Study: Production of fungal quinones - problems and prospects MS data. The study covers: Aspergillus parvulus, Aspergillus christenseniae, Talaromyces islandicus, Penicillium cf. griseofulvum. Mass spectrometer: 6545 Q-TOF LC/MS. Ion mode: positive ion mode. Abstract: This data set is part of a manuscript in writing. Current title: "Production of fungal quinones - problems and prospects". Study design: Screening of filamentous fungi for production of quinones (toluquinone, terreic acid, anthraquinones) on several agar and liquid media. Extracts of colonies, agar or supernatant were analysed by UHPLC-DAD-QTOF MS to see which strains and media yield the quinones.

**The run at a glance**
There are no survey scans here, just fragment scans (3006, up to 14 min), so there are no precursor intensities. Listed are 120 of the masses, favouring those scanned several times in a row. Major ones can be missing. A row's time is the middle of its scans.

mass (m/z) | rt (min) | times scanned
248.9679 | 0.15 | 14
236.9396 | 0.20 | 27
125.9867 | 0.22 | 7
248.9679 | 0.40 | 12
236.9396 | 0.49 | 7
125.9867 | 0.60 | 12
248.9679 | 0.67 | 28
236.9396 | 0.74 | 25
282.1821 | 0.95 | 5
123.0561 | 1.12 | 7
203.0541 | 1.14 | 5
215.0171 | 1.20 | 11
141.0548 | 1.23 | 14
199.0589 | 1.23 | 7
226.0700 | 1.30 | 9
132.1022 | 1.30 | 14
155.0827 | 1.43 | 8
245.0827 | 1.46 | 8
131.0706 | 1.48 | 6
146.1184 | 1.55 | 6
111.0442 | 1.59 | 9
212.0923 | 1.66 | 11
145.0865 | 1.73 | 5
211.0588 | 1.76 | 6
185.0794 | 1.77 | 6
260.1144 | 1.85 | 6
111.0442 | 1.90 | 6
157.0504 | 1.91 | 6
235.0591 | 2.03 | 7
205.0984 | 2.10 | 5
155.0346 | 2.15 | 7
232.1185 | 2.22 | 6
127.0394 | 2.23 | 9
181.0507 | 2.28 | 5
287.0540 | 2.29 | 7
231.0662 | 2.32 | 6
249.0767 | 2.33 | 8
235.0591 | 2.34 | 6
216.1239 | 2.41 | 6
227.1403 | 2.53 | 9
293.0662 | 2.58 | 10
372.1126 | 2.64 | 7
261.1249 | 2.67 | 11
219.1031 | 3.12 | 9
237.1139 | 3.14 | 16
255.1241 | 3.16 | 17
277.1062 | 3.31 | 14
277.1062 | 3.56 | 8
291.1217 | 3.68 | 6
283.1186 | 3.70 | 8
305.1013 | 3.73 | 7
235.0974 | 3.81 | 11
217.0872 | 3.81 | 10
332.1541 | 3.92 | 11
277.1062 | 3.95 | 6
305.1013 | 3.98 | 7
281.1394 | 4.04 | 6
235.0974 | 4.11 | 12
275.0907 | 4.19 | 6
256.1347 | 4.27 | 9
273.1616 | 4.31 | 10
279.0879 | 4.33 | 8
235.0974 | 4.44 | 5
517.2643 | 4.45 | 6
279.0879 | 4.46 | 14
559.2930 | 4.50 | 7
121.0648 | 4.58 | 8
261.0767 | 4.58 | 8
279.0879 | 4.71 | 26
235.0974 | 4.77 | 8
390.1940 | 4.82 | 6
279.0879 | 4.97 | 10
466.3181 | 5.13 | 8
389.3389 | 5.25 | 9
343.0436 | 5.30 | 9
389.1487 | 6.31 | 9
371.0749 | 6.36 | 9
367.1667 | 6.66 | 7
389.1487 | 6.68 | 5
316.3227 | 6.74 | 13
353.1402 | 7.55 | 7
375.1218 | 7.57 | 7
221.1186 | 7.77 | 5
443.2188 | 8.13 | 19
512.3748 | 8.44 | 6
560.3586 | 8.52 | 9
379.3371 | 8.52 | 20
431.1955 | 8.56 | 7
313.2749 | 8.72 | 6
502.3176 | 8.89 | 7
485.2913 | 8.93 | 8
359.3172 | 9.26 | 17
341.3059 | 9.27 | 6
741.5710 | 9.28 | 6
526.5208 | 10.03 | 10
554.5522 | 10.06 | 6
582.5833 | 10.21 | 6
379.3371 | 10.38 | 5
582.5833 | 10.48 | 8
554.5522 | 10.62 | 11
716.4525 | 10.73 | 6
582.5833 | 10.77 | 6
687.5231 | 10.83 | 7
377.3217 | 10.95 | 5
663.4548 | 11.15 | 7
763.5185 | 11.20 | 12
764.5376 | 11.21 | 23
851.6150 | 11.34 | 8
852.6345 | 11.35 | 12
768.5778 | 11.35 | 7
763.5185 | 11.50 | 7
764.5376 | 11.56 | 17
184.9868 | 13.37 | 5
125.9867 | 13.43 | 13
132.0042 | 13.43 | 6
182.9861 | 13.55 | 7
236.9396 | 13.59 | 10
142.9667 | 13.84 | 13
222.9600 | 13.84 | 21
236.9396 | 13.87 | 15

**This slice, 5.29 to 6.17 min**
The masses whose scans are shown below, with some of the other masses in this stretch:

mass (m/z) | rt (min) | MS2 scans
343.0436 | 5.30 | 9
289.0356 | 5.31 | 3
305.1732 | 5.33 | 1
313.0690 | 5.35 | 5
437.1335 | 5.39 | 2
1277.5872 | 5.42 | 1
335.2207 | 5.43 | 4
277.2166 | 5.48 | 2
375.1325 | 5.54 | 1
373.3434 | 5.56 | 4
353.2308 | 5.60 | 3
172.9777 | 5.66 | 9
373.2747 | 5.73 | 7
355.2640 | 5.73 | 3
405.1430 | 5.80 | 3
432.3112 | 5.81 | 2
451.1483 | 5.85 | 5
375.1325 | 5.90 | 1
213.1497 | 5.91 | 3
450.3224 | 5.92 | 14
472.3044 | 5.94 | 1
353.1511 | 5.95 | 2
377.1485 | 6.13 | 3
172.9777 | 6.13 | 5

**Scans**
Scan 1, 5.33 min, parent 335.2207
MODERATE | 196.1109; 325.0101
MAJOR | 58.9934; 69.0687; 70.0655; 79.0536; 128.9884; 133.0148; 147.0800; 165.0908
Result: Fragments with one fitting formula: 79.0536 C6H7+, 70.0655 C4H8N+, 69.0687 C5H9+. Commonly read as 70.0655 (proline immonium), though other structures fit.

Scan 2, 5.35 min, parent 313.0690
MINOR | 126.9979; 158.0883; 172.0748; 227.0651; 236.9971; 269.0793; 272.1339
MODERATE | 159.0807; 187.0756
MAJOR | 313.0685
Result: C15H14NaO6+; most likely C15H14O6 as [M+Na]+. No structure assigned. This scan alone may not settle the call. (p = 0.74).
Structure candidates for C15H14O6 [M+Na]+, most likely first:
Plumericin, CC=C1C(=O)OC23C=CC4C(C(=O)OC)=COC(OC12)C43, p=0.16
not listed, p=0.84

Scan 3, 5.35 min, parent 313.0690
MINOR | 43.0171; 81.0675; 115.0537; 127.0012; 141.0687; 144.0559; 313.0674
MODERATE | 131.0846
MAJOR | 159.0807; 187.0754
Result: C15H14NaO6+; most likely C15H14O6 as [M+Na]+. No structure assigned. This scan alone may not settle the call. (p = 0.74).
Structure candidates for C15H14O6 [M+Na]+, most likely first:
Plumericin, CC=C1C(=O)OC23C=CC4C(C(=O)OC)=COC(OC12)C43, p=0.16
not listed, p=0.84

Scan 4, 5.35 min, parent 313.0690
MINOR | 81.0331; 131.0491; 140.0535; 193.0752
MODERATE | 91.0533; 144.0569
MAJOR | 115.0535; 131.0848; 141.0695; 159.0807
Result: C15H14NaO6+; most likely C15H14O6 as [M+Na]+. No structure assigned. This scan alone may not settle the call. (p = 0.74).
Structure candidates for C15H14O6 [M+Na]+, most likely first:
Plumericin, CC=C1C(=O)OC23C=CC4C(C(=O)OC)=COC(OC12)C43, p=0.16
not listed, p=0.84

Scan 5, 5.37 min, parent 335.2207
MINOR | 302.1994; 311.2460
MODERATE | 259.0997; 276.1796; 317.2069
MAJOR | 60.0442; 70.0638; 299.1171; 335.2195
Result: Mass differences fit H2O to 317.2069. Fragments with one fitting formula: 70.0638 C4H8N+, 60.0442 C2H6NO+. Commonly read as 70.0638 (proline immonium), though other structures fit.

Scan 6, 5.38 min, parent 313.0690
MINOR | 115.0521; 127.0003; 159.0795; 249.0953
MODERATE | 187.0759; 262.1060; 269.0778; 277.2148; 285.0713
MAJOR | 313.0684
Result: Mass differences fit CO to 285.0713, CO2 to 269.0778. C15H14NaO6+; most likely C15H14O6 as [M+Na]+. No structure assigned.

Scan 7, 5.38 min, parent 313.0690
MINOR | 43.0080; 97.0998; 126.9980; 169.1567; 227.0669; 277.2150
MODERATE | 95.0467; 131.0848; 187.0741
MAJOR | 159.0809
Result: C15H14NaO6+; most likely C15H14O6 as [M+Na]+. No structure assigned. This scan alone may not settle the call. (p = 0.74).
Structure candidates for C15H14O6 [M+Na]+, most likely first:
Plumericin, CC=C1C(=O)OC23C=CC4C(C(=O)OC)=COC(OC12)C43, p=0.16
not listed, p=0.84

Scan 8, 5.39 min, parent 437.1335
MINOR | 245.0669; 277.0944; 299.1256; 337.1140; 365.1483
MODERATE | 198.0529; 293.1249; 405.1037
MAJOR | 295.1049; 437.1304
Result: C21H22N2NaO7+; most likely C21H22N2O7 as [M+Na]+. No structure assigned. (p = 0.91)

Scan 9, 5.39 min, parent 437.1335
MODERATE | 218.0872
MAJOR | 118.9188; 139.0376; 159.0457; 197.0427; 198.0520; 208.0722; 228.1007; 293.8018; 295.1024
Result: C21H22N2NaO7+; most likely C21H22N2O7 as [M+Na]+. No structure assigned. This scan alone may not settle the call. (p = 0.89)

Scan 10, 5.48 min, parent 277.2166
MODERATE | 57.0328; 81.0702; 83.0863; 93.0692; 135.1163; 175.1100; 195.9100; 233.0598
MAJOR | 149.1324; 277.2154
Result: Assigned product ions: 149.1324 C11H17+, 93.0692 C7H9+, 81.0702 C6H9+, 57.0328 C3H5O+. Composition C18H29O2+; not identified further. (p = 0.99)

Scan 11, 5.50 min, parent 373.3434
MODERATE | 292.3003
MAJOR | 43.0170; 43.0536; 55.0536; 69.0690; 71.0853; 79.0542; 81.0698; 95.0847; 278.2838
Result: C21H45N2O3+; most likely C21H44N2O3 as [M+H]+. No structure assigned. (p = 0.94) Likely class: Fatty Acyls.

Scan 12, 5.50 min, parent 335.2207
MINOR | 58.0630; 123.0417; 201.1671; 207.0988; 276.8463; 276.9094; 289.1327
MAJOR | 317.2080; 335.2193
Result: Mass differences fit H2O to 317.2080. Tentative composition C18H32NaO4+. This scan alone may not settle the call. (p = 0.68)

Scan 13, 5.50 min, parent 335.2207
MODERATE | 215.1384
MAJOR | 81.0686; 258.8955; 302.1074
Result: Tentative composition C18H32NaO4+. This scan alone may not settle the call. Some main peaks are unassigned, so the spectrum may be mixed.

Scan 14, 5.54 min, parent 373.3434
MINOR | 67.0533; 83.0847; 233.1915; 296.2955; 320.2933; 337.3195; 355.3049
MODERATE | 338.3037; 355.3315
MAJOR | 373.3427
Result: Peaks explained: 355.3315 C21H43N2O2+, 338.3037 C21H40NO2+, 320.2933 C21H38NO+, 296.2955 C19H38NO+. C21H45N2O3+; most likely C21H44N2O3 as [M+H]+. No structure assigned. (p = 0.91)

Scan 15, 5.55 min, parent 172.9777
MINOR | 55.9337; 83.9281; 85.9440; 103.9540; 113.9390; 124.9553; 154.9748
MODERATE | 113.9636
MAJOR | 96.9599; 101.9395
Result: Likely inorganic or metal-containing ion. (p = 0.80)

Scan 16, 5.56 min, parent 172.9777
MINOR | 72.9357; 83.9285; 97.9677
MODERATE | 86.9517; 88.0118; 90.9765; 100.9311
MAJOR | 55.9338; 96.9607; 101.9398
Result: Likely inorganic or metal-containing ion. (p = 0.80)

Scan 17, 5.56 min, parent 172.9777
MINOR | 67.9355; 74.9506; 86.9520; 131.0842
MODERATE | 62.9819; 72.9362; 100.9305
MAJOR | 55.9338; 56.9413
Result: Likely inorganic or metal-containing ion. (p = 0.80)

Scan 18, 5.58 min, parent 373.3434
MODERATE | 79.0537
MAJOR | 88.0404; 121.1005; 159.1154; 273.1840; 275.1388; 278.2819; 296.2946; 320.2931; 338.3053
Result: Mass differences fit H2O + NH3 to 338.3053. Peaks explained: 320.2931 C21H38NO+, 296.2946 C19H38NO+, 278.2819 C19H36N+. Tentative composition C21H45N2O3+. (p = 0.77).
Structure candidates for C21H41NO3 [M+NH4]+, most likely first:
3-(1-hydroxyhexadecyl)-N,N-dimethyloxirane-2-carboxamide, CCCCCCCCCCCCCCCC(O)C1OC1C(=O)N(C)C, p=0.08
N-[(E,3S,4R)-1,4-dihydroxynonadec-5-en-3-yl]acetamide, CCCCCCCCCCCCCC=CC(O)C(CCO)NC(C)=O, p=0.06
3-(1-hydroxyoctadecyl)oxirane-2-carboxamide, CCCCCCCCCCCCCCCCCC(O)C1OC1C(N)=O, p=0.04
not listed, p=0.82

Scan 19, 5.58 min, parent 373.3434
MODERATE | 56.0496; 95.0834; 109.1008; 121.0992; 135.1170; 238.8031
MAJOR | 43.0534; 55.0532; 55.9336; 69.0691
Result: C21H45N2O3+; most likely C21H44N2O3 as [M+H]+. No structure assigned. This scan alone may not settle the call. (p = 0.88)

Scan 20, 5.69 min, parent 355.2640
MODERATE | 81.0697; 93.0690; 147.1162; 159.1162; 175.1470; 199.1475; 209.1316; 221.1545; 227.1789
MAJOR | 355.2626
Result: Composition C24H35O2+; not identified further. (p = 1.00) Likely class: Steroids and steroid derivatives.

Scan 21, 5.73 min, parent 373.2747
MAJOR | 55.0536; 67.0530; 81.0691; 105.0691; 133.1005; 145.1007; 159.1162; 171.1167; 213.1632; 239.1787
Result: Composition C24H37O3+; not identified further. (p = 0.95)

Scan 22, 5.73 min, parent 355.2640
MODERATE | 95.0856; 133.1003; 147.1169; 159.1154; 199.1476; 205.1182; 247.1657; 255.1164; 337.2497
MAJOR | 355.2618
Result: Composition C24H35O2+; not identified further. (p = 0.96)

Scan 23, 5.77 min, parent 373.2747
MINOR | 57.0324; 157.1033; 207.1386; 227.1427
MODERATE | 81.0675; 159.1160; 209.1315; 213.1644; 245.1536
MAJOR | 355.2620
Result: Composition C24H37O3+; not identified further. (p = 0.99) Likely class: Steroids and steroid derivatives.

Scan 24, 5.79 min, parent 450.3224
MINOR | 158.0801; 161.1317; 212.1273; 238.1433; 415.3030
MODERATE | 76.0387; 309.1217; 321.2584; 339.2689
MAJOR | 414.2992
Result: Fragment formulas: 414.2992 C26H40NO3+, 339.2689 C24H35O+. Formula C26H43NO5, ion [M+H]+. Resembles Glycoursodeoxycholic acid (CC(CCC(=O)NCC(=O)O)C1CCC2C3C(O)CC4CC(O)CCC4(C)C3CCC12C) but not peak for peak; possibly an isomer. Ambiguous: glycodeoxycholic acid (CC(CCC(=O)NCC(=O)O)C1CCC2C3CCC4CC(O)CCC4(C)C3CC(O)C12C) fits too.

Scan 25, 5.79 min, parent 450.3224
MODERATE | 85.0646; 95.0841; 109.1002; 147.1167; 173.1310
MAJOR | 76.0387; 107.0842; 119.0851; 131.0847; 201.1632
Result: Peaks explained: 201.1632 C15H21+, 107.0842 C8H11+, 76.0387 C2H6NO2+. Glycoursodeoxycholic acid, CC(CCC(=O)NCC(=O)O)C1CCC2C3C(O)CC4CC(O)CCC4(C)C3CCC12C or a close isomer (C26H43NO5, [M+H]+). (p = 0.97). Likely class: Steroids and steroid derivatives.
Structure candidates for C26H43NO5 [M+H]+, most likely first:
Glycoursodeoxycholic acid, CC(CCC(=O)NCC(=O)O)C1CCC2C3C(O)CC4CC(O)CCC4(C)C3CCC12C, p=0.48
glycodeoxycholic acid, CC(CCC(=O)NCC(=O)O)C1CCC2C3CCC4CC(O)CCC4(C)C3CC(O)C12C, p=0.09
Glycohyodeoxycholic acid, CC(CCC(=O)NCC(=O)O)C1CCC2C3CC(O)C4CC(O)CCC4(C)C3CCC12C, p=0.04
not listed, p=0.39

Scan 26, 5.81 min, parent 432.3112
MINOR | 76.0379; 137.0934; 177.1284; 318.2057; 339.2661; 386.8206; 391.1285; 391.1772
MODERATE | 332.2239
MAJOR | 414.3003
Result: Assigned product ions: 414.3003 C26H40NO3+, 339.2661 C24H35O+. Composition C26H42NO4+; not identified further. (p = 0.99)

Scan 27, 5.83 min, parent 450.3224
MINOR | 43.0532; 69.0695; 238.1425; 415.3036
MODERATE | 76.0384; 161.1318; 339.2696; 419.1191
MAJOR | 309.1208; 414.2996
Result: C26H44NO5+; most likely C26H43NO5 as [M+H]+. No structure assigned. (p = 1.00). Likely class: Steroids and steroid derivatives.
Structure candidates for C26H43NO5 [M+H]+, most likely first:
glycodeoxycholic acid, CC(CCC(=O)NCC(=O)O)C1CCC2C3CCC4CC(O)CCC4(C)C3CC(O)C12C, p=0.20
Glycoursodeoxycholic acid, CC(CCC(=O)NCC(=O)O)C1CCC2C3C(O)CC4CC(O)CCC4(C)C3CCC12C, p=0.04
Glycohyodeoxycholic acid, CC(CCC(=O)NCC(=O)O)C1CCC2C3CC(O)C4CC(O)CCC4(C)C3CCC12C, p=0.04
not listed, p=0.72

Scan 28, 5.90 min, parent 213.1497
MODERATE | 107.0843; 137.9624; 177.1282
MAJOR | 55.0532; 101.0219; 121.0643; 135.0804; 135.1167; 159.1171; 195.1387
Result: Composition C12H21O3+; not identified further. (p = 1.00)

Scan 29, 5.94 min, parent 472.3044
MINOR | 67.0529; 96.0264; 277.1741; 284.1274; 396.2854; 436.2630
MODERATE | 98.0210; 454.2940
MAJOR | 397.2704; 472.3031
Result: Elutes with scan 25, and the two masses fit one molecule, C26H43NO5, as [M+H]+ there and [M+Na]+ here. Mass differences fit C2H5NO2 to 397.2704. Likely Glycoursodeoxycholic acid, CC(CCC(=O)NCC(=O)O)C1CCC2C3C(O)CC4CC(O)CCC4(C)C3CCC12C or a close isomer (C26H43NO5, [M+Na]+). (p = 0.82) Likely class: Steroids and steroid derivatives.

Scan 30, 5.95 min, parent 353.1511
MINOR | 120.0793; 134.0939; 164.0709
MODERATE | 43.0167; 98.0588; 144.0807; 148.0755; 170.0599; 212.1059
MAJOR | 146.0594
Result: C20H21N2O4+; most likely C20H20N2O4 as [M+H]+. No structure assigned. (p = 0.89)

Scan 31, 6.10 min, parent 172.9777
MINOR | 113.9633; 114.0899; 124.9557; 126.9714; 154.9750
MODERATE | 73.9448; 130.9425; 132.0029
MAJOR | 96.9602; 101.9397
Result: Likely inorganic or metal-containing ion. (p = 0.80)

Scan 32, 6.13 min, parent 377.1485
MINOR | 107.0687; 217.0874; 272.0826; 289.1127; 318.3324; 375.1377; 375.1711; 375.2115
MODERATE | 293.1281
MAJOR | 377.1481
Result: Tentative composition C20H22N2NaO4+. (p = 0.65)

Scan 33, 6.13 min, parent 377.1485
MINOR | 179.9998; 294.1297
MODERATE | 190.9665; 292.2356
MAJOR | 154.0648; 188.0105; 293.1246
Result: C20H22N2NaO4+; most likely C20H22N2O4 as [M+Na]+. No structure assigned. Another ion of the same compound would help confirm this. (p = 0.91)

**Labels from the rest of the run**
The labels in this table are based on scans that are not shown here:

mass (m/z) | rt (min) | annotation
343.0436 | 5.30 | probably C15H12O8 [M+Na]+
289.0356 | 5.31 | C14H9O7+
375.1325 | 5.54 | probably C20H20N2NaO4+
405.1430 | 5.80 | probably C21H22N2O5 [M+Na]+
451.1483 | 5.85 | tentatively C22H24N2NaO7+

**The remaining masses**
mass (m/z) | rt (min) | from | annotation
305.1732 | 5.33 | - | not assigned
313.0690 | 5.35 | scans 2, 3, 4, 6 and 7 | probably C15H14O6 [M+Na]+
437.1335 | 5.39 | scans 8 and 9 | probably C21H22N2O7 [M+Na]+
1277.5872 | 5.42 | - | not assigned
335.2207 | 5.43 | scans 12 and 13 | tentatively C18H32NaO4+
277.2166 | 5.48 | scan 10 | C18H29O2+
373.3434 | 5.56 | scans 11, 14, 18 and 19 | probably C21H44N2O3 [M+H]+
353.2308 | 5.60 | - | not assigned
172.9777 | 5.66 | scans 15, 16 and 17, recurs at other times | probably an inorganic or metal-containing ion (perhaps background, or a peak's tail)
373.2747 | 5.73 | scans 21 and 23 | C24H37O3+
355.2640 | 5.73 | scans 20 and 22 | C24H35O2+
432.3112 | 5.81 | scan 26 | C26H42NO4+
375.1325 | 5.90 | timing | probably [M+Na]+ of the molecule that gives 353.1511 (C20H20N2O4)
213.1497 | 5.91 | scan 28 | C12H21O3+
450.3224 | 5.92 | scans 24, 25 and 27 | Glycoursodeoxycholic acid or an isomer, C26H43NO5 [M+H]+
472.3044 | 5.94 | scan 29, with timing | probably [M+Na]+ of the molecule that gives 450.3224 (Glycoursodeoxycholic acid or an isomer)
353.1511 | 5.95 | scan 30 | probably C20H20N2O4 [M+H]+
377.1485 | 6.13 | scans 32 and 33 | probably C20H22N2O4 [M+Na]+
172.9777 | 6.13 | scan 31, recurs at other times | probably an inorganic or metal-containing ion (perhaps background, or a peak's tail)

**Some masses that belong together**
- At 5.92 min, 2 masses probably come from one molecule, Glycoursodeoxycholic acid or an isomer (C26H43NO5): 450.3224 [M+H]+ and 472.3044 [M+Na]+.
- At 5.95 min, 2 masses probably come from one molecule, C20H20N2O4: 353.1511 [M+H]+ and 375.1325 [M+Na]+.